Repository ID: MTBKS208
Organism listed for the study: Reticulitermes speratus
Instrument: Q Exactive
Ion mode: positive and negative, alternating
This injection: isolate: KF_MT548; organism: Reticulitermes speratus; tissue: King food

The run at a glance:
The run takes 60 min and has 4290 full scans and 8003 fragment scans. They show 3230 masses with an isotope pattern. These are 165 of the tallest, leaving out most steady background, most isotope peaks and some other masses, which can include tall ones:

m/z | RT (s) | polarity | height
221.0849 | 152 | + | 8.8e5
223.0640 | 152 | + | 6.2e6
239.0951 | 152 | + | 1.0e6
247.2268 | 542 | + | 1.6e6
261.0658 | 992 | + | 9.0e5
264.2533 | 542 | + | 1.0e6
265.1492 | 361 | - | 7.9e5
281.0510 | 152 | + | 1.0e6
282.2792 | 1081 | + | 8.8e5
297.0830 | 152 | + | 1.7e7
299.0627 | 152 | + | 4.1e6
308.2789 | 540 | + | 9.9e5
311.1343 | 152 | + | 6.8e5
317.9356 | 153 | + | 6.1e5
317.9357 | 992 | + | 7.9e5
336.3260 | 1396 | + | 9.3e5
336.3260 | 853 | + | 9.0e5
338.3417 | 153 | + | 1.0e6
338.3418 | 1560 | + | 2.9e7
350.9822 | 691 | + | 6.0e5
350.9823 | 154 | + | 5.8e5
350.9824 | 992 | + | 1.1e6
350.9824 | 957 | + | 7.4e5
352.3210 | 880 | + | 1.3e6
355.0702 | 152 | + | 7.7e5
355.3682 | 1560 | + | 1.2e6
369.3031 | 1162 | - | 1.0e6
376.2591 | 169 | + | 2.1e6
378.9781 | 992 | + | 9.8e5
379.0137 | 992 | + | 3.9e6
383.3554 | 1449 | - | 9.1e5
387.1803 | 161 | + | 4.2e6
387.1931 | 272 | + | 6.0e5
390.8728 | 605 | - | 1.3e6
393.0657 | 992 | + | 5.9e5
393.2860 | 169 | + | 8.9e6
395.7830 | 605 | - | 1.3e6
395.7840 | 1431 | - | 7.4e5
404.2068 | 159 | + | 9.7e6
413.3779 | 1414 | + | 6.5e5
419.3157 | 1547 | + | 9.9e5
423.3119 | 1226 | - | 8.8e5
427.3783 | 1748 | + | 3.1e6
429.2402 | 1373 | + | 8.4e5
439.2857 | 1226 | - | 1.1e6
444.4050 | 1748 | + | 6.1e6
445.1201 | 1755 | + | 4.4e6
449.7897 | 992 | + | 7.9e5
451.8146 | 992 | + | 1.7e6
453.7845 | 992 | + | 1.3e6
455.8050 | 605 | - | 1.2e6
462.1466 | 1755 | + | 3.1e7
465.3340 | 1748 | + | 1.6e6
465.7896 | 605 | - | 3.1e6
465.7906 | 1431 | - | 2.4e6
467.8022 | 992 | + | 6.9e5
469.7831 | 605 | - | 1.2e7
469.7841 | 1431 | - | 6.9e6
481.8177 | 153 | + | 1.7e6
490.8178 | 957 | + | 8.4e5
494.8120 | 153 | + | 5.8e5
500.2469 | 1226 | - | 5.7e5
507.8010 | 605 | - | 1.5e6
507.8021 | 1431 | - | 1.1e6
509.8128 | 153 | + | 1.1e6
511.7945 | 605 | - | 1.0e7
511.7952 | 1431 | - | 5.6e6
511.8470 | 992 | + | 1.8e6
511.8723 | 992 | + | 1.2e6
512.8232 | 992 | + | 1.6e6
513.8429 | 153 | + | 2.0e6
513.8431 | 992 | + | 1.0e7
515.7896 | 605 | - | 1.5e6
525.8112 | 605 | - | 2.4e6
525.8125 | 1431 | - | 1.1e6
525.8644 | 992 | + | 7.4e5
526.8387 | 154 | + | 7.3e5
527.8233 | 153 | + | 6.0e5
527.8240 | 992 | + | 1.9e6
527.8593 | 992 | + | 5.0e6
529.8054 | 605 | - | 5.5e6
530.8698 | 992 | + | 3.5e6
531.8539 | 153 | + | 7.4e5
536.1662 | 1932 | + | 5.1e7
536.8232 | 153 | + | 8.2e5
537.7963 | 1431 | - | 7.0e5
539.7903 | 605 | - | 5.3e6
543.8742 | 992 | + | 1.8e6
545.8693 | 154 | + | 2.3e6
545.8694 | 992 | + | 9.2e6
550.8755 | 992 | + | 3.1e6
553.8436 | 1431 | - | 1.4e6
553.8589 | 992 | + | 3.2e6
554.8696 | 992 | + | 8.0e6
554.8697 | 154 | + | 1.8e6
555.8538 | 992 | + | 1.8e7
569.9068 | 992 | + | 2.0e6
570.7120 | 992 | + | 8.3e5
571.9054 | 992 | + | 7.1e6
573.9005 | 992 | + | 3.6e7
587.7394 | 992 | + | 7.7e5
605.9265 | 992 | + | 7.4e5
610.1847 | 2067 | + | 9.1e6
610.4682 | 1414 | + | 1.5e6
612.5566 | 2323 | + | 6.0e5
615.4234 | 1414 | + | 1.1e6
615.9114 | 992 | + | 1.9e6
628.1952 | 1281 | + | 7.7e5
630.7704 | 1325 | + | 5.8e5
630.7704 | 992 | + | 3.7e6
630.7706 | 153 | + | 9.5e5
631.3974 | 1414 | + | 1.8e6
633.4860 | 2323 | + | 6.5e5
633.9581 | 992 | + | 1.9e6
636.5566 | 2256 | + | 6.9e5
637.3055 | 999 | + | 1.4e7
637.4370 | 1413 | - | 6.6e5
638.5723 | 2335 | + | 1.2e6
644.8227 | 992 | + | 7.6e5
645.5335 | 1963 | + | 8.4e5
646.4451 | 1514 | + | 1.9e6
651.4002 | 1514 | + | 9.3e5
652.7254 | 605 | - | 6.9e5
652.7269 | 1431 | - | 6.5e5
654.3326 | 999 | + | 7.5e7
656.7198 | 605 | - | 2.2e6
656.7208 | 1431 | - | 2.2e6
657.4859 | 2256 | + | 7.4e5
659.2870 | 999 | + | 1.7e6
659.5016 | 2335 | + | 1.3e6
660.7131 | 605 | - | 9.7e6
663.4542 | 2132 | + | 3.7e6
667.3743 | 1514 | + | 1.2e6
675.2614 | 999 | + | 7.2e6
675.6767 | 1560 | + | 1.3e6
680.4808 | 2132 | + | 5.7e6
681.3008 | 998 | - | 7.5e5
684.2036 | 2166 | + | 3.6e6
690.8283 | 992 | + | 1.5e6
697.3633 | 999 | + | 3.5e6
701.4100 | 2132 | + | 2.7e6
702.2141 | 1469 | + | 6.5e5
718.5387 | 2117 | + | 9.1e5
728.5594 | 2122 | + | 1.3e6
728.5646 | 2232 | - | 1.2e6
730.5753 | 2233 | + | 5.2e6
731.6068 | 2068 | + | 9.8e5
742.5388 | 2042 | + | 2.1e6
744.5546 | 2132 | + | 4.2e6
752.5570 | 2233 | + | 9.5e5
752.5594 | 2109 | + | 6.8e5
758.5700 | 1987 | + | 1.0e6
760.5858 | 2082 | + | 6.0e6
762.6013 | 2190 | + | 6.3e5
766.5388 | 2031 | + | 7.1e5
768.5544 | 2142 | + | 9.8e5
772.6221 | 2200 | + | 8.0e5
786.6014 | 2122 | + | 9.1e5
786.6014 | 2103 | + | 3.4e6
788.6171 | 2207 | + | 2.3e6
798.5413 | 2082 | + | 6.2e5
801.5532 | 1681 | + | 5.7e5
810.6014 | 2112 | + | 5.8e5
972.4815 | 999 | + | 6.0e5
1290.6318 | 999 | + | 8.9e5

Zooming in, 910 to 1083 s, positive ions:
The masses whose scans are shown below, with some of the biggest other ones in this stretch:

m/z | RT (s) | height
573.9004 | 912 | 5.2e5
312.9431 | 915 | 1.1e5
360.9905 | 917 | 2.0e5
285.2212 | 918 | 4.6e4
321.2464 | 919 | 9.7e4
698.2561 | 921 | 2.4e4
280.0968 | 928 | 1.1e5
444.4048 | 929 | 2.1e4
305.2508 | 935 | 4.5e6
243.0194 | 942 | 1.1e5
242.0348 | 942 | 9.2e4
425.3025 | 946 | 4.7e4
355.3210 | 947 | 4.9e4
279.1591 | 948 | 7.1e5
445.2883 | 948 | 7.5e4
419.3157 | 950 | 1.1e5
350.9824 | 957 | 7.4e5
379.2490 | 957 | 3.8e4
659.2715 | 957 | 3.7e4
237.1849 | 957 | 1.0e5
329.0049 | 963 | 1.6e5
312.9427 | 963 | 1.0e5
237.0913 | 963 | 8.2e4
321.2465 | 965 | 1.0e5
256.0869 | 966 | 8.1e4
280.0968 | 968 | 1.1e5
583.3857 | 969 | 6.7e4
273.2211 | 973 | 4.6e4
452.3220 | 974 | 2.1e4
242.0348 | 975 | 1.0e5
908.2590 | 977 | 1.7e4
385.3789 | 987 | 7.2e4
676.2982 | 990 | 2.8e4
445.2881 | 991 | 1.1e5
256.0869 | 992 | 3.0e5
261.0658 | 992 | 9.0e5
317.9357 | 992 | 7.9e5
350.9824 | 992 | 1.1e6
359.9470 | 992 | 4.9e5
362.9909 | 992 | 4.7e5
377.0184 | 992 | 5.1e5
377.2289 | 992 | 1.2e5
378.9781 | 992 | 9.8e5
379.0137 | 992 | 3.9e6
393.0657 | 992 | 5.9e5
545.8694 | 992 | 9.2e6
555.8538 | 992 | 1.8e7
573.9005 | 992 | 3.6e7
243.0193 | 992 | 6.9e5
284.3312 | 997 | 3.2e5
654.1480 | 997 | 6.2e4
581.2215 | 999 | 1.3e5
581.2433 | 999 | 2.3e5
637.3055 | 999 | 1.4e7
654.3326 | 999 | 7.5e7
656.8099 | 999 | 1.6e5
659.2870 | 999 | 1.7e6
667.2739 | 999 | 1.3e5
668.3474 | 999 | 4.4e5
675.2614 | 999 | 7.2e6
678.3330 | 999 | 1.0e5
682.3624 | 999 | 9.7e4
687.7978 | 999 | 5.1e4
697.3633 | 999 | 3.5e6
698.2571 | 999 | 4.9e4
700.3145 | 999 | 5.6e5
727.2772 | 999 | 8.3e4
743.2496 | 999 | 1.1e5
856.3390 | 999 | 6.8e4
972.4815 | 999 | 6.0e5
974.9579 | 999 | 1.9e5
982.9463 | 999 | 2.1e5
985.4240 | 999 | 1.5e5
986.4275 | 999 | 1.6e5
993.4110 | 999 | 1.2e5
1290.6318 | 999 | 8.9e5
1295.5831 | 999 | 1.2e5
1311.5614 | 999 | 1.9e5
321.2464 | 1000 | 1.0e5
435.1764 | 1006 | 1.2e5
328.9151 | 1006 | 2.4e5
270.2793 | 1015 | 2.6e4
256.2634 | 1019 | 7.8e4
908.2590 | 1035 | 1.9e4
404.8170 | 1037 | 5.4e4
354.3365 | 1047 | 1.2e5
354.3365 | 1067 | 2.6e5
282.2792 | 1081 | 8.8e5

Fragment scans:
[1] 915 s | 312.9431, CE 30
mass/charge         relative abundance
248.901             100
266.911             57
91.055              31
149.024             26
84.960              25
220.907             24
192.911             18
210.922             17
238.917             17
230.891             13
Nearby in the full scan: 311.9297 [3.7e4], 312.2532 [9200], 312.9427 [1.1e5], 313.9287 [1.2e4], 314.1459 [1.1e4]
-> Reads as inorganic or metal-containing ion.

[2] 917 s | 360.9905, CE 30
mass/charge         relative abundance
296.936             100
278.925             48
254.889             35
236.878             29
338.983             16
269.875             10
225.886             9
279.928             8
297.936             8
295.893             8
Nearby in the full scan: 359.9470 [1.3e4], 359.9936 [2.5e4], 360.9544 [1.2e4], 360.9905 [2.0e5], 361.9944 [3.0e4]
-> Reads as inorganic or metal-containing ion.

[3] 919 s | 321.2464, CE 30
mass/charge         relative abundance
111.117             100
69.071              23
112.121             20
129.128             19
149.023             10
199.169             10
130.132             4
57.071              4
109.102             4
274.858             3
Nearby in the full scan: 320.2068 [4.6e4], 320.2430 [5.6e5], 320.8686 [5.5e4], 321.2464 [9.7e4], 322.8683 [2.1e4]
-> C16H34NO5+; most likely C16H30O5 as [M+NH4]+. No structure assigned. The selected precursor is its M+1 isotope peak.

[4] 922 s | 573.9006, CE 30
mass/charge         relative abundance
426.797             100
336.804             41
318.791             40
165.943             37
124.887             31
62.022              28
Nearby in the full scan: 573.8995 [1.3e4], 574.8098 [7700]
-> Reads as inorganic or metal-containing ion.

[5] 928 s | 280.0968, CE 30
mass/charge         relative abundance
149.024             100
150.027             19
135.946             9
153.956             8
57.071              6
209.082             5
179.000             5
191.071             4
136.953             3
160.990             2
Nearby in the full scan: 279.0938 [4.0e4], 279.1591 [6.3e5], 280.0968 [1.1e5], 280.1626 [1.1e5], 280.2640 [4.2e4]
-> Candidate ion formulas, none certain: C17H14NO3+, score 0.58. Top candidate: [M+H]+ of C17H13NO3. The spectrum may be mixed.

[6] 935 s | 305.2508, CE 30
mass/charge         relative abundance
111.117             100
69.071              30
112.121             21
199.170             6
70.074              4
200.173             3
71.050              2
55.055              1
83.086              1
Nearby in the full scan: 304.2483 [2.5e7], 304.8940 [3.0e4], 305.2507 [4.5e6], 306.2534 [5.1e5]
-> Ion formula probably C16H34NO4+. The selected precursor is its M+1 isotope peak.

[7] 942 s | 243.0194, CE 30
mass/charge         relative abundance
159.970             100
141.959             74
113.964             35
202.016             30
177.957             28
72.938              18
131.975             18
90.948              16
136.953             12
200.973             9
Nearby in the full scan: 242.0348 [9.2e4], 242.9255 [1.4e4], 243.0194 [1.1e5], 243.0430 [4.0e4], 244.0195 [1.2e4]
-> Reads as inorganic or metal-containing ion.

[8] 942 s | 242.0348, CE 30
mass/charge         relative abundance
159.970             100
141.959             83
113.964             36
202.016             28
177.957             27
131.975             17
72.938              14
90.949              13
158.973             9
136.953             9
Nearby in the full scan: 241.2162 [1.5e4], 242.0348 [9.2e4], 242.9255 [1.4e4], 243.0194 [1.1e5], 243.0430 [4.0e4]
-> Reads as inorganic or metal-containing ion.

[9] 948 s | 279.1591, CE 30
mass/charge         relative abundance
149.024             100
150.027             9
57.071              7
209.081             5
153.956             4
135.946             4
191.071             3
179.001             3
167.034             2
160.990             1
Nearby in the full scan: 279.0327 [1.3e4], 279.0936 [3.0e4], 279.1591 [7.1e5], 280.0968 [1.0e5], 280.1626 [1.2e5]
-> Tentatively Dibutyl phthalate, CCCCOC(=O)c1ccccc1C(=O)OCCCC or a related isomer (C16H22O4, [M+H]+). Class: Benzene and substituted derivatives.
Peaks:
209.081 C11H13O4+ loss of C5H10
149.024 C8H5O3+
57.071 C4H9+

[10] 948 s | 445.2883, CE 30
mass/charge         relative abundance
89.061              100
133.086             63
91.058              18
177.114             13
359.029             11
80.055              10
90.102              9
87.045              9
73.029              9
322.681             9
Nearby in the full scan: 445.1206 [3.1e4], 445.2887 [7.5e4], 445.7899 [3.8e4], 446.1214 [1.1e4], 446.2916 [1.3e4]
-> No annotation.

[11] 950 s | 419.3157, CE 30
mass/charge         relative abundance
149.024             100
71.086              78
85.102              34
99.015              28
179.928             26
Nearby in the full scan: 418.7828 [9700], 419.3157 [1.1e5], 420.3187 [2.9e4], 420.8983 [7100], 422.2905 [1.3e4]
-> C26H43O4+; most likely C26H42O4 as [M+H]+. No structure assigned.
Peaks:
149.024 C8H5O3+
85.102 C6H13+
71.086 C5H11+

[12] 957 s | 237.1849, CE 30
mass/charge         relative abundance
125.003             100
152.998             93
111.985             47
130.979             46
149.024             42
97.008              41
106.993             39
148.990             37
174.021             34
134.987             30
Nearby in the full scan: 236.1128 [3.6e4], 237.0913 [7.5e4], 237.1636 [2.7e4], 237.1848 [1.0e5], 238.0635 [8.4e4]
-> Ion formula probably C15H25O2+. This spectrum alone may not be enough to confirm it. Some main peaks are unassigned, so the spectrum may be mixed. The spectrum may be mixed.

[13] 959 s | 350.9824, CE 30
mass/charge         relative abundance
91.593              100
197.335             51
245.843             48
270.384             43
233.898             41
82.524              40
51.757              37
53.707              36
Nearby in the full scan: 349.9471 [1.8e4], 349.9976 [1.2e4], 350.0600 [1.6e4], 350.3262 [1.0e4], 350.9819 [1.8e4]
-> Reads as inorganic or metal-containing ion. This scan alone may not settle the call.

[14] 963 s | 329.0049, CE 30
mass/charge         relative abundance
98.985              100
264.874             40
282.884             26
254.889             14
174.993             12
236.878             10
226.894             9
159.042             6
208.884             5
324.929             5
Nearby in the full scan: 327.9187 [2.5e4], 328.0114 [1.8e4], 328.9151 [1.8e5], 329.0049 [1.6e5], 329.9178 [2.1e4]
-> Reads as inorganic or metal-containing ion. The spectrum may be mixed.

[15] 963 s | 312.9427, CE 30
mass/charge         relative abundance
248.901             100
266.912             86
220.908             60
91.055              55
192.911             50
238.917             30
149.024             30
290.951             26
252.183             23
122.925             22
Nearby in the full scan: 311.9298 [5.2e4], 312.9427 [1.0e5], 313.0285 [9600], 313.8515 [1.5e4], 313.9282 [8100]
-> Reads as inorganic or metal-containing ion.

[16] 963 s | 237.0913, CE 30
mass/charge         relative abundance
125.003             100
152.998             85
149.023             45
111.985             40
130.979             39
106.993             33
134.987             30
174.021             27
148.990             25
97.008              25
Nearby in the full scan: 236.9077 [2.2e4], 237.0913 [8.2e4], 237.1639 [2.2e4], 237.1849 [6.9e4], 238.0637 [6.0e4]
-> Not annotated. The spectrum may be mixed.

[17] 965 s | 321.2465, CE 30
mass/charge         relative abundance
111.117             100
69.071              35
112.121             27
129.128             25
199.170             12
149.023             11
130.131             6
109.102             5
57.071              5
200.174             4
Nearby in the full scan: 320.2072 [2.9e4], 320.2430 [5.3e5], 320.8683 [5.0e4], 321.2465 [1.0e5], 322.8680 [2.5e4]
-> C16H34NO5+; most likely C16H30O5 as [M+NH4]+. No structure assigned. The selected precursor is its M+1 isotope peak.

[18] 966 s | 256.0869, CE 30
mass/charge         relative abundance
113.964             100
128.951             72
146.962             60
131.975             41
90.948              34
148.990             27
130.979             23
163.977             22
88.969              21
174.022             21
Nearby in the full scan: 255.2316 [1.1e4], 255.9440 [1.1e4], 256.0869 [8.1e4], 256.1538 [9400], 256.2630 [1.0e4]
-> Likely iron adduct ion: FeC10H20N2O2+.

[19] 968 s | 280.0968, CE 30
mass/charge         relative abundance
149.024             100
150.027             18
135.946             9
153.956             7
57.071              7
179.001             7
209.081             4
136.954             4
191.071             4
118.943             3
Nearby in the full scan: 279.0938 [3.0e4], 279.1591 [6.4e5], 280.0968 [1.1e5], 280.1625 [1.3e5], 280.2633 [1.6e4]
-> Candidate ion formulas, none certain: C17H14NO3+, score 0.74. Top candidate: [M+H]+ of C17H13NO3. The spectrum may be mixed.

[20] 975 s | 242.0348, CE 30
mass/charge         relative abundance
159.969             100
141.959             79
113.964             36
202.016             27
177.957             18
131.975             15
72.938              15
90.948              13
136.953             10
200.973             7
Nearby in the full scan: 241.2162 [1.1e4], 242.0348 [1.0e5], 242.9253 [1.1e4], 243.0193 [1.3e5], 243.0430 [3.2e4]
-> Reads as inorganic or metal-containing ion.

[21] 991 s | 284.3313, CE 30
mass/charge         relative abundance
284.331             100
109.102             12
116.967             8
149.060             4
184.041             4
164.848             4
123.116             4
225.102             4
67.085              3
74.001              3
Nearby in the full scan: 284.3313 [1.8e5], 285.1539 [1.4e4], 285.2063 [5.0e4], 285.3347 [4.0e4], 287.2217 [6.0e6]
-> Composition C19H42N+; not identified further. This scan alone may not settle the call.

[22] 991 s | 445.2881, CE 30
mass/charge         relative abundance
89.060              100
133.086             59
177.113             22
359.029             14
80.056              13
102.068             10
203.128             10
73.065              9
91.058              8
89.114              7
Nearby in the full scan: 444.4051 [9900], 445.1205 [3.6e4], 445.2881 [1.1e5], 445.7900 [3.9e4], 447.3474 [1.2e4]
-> No annotation.

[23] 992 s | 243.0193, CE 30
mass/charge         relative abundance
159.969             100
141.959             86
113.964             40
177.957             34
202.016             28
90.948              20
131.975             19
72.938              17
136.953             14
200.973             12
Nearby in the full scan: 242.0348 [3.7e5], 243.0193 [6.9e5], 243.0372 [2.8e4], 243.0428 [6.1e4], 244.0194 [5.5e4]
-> Reads as inorganic or metal-containing ion.

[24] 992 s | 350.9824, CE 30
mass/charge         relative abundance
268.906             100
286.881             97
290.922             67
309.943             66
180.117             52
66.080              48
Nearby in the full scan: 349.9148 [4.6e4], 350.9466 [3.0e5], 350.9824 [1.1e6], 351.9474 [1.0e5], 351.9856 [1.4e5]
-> Reads as inorganic or metal-containing ion.

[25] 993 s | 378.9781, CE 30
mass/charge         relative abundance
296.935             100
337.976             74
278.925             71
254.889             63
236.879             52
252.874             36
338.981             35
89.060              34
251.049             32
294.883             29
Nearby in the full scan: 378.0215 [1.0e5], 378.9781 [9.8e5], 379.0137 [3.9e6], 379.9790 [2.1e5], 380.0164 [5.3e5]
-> Reads as inorganic or metal-containing ion. The spectrum may be mixed.

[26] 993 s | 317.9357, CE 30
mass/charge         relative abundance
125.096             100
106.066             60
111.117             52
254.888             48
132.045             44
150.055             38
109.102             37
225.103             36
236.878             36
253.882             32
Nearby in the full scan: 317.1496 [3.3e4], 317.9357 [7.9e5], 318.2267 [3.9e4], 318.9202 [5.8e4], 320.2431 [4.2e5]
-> Unassigned.

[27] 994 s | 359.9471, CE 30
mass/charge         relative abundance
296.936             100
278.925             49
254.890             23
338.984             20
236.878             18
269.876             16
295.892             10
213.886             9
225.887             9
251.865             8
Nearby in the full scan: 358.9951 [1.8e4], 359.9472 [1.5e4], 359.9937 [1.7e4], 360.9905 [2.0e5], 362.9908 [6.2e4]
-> Reads as inorganic or metal-containing ion. The spectrum may be mixed.

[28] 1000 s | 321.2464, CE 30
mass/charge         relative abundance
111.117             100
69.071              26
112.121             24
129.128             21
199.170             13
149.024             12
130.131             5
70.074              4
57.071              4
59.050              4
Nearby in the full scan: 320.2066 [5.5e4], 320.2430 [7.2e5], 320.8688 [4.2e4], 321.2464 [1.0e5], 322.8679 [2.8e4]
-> C16H34NO5+; most likely C16H30O5 as [M+NH4]+. No structure assigned. The selected precursor is its M+1 isotope peak.

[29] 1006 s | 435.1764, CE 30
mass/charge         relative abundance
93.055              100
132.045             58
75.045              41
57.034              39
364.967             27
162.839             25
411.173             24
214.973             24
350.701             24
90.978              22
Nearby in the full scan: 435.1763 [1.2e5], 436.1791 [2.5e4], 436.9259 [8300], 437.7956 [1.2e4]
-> Ion formula probably C21H27N2O8+.
Peaks:
132.045 C8H6NO+
93.055 C3H9O3+
75.045 C3H7O2+
57.034 C3H5O+
Chance of each structure for C21H26N2O8 [M+H]+:
0.18 O=C(Nc1ccc(Cc2ccc(NC(=O)OCC(O)CO)cc2)cc1)OCC(O)CO (in silico)
0.82 none of these

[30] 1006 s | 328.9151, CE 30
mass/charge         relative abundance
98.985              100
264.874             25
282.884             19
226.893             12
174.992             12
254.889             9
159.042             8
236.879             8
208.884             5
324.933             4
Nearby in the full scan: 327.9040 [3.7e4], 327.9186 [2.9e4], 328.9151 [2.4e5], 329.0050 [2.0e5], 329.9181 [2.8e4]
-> Reads as inorganic or metal-containing ion.

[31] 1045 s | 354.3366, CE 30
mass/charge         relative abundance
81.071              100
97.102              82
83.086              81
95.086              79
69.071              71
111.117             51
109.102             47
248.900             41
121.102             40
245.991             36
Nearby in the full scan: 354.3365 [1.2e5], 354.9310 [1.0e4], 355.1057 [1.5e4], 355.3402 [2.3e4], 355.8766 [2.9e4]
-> Composition C22H44NO2+; not identified further.
Peaks:
121.102 C9H13+
111.117 C8H15+
109.102 C8H13+
97.102 C7H13+
95.086 C7H11+
83.086 C6H11+
81.071 C6H9+
69.071 C5H9+

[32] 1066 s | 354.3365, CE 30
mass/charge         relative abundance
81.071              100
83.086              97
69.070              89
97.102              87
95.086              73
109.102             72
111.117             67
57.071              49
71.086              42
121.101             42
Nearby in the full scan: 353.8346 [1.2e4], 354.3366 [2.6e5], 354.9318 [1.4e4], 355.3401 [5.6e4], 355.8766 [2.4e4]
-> Composition C22H44NO2+; not identified further.
Peaks:
121.101 C9H13+
111.117 C8H15+
109.102 C8H13+
97.102 C7H13+
95.086 C7H11+
83.086 C6H11+
81.071 C6H9+
71.086 C5H11+
69.070 C5H9+
57.071 C4H9+

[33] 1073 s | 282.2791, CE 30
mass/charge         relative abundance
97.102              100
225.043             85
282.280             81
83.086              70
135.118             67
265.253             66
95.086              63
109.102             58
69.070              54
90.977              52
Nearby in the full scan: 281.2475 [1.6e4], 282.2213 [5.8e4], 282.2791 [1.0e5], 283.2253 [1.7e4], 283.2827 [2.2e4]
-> Composition C18H36NO+; not identified further. Class: Fatty Acyls.
Peaks:
282.280 precursor
265.253 C18H33O+ loss of NH3
135.118 C10H15+
109.102 C8H13+
97.102 C7H13+
95.086 C7H11+
83.086 C6H11+
69.070 C5H9+

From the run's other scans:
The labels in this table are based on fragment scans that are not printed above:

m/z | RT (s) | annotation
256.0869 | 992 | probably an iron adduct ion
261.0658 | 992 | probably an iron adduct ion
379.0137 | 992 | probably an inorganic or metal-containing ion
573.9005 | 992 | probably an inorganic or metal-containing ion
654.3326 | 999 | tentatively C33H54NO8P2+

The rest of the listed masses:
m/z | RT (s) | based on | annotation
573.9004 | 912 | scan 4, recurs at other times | probably an inorganic or metal-containing ion (perhaps background, or a peak's tail)
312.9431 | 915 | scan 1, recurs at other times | probably an inorganic or metal-containing ion (perhaps background, or a peak's tail)
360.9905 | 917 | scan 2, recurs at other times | probably an inorganic or metal-containing ion (perhaps background, or a peak's tail)
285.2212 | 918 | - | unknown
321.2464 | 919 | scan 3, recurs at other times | perhaps an isotope peak of C16H34NO5+ (perhaps background, or a peak's tail)
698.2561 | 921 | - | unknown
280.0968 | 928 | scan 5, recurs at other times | unknown (perhaps background, or a peak's tail)
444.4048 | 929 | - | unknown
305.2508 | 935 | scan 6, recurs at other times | perhaps an isotope peak of C16H34NO4+ (perhaps background, or a peak's tail)
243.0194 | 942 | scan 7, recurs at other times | probably an inorganic or metal-containing ion (perhaps background, or a peak's tail)
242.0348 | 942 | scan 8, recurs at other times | probably an inorganic or metal-containing ion (perhaps background, or a peak's tail)
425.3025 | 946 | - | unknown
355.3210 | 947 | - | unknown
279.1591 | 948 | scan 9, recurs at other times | tentatively Dibutyl phthalate or an isomer, C16H22O4 [M+H]+, usually a lab contaminant (perhaps background, or a peak's tail)
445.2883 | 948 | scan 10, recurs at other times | unknown (perhaps background, or a peak's tail)
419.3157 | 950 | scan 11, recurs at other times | probably C26H42O4 [M+H]+ (perhaps background, or a peak's tail)
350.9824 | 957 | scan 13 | probably an inorganic or metal-containing ion
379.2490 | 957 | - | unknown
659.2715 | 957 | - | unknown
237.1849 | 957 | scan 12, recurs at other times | tentatively C15H25O2+ (the spectrum may be mixed) (perhaps background, or a peak's tail)
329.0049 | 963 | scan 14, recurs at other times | probably an inorganic or metal-containing ion (perhaps background, or a peak's tail)
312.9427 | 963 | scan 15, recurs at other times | probably an inorganic or metal-containing ion (perhaps background, or a peak's tail)
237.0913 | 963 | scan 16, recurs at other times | unknown (perhaps background, or a peak's tail)
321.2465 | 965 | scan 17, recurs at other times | perhaps an isotope peak of C16H34NO5+ (perhaps background, or a peak's tail)
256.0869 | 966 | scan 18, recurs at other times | probably an iron adduct ion (perhaps background, or a peak's tail)
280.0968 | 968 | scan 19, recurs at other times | unknown (perhaps background, or a peak's tail)
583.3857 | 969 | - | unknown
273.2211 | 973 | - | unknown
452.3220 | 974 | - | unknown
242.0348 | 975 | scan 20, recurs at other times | probably an inorganic or metal-containing ion (perhaps background, or a peak's tail)
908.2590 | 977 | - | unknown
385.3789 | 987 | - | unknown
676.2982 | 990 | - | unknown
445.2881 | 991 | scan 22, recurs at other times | unknown (perhaps background, or a peak's tail)
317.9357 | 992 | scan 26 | unknown
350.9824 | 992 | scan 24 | probably an inorganic or metal-containing ion
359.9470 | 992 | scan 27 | probably an inorganic or metal-containing ion
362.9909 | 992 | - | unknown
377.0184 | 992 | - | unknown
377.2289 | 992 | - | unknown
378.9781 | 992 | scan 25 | probably an inorganic or metal-containing ion
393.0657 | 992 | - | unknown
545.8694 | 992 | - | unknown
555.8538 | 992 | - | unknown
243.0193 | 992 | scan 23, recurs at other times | probably an inorganic or metal-containing ion (perhaps background, or a peak's tail)
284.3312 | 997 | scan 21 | probably C19H42N+
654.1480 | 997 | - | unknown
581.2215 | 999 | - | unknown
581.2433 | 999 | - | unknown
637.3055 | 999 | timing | probably [M+H]+ of the molecule that gives 654.3326 (tentatively C33H50O8P2)
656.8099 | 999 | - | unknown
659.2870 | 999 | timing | probably [M+Na]+ of the molecule that gives 654.3326 (tentatively C33H50O8P2)
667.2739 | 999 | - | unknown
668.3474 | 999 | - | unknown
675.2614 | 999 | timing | probably [M+K]+ of the molecule that gives 654.3326 (tentatively C33H50O8P2)
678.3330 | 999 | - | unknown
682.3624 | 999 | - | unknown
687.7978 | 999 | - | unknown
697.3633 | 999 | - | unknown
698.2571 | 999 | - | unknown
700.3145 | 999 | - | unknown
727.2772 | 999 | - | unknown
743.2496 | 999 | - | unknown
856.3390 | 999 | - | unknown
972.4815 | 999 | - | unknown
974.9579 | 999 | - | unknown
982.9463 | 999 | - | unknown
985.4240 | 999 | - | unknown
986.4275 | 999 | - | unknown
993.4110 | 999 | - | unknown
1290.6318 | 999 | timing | probably [2M+NH4]+ of the molecule that gives 654.3326 (tentatively C33H50O8P2)
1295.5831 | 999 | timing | probably [2M+Na]+ of the molecule that gives 654.3326 (tentatively C33H50O8P2)
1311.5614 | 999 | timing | probably [2M+K]+ of the molecule that gives 654.3326 (tentatively C33H50O8P2)
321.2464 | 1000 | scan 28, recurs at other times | perhaps an isotope peak of C16H34NO5+ (perhaps background, or a peak's tail)
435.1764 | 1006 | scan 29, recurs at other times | tentatively C21H27N2O8+ (perhaps background, or a peak's tail)
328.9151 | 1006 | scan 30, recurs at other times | probably an inorganic or metal-containing ion (perhaps background, or a peak's tail)
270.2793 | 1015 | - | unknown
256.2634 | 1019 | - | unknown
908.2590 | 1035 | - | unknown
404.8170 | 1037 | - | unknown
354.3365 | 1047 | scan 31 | C22H44NO2+
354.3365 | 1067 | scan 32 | C22H44NO2+
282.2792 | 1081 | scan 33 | C18H36NO+

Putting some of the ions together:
- At 999 s, 7 masses probably come from one molecule, C33H50O8P2: 654.3326 [M+NH4]+, 637.3055 [M+H]+, 659.2870 [M+Na]+, 675.2614 [M+K]+, 1295.5831 [2M+Na]+, 1290.6318 [2M+NH4]+ and 1311.5614 [2M+K]+.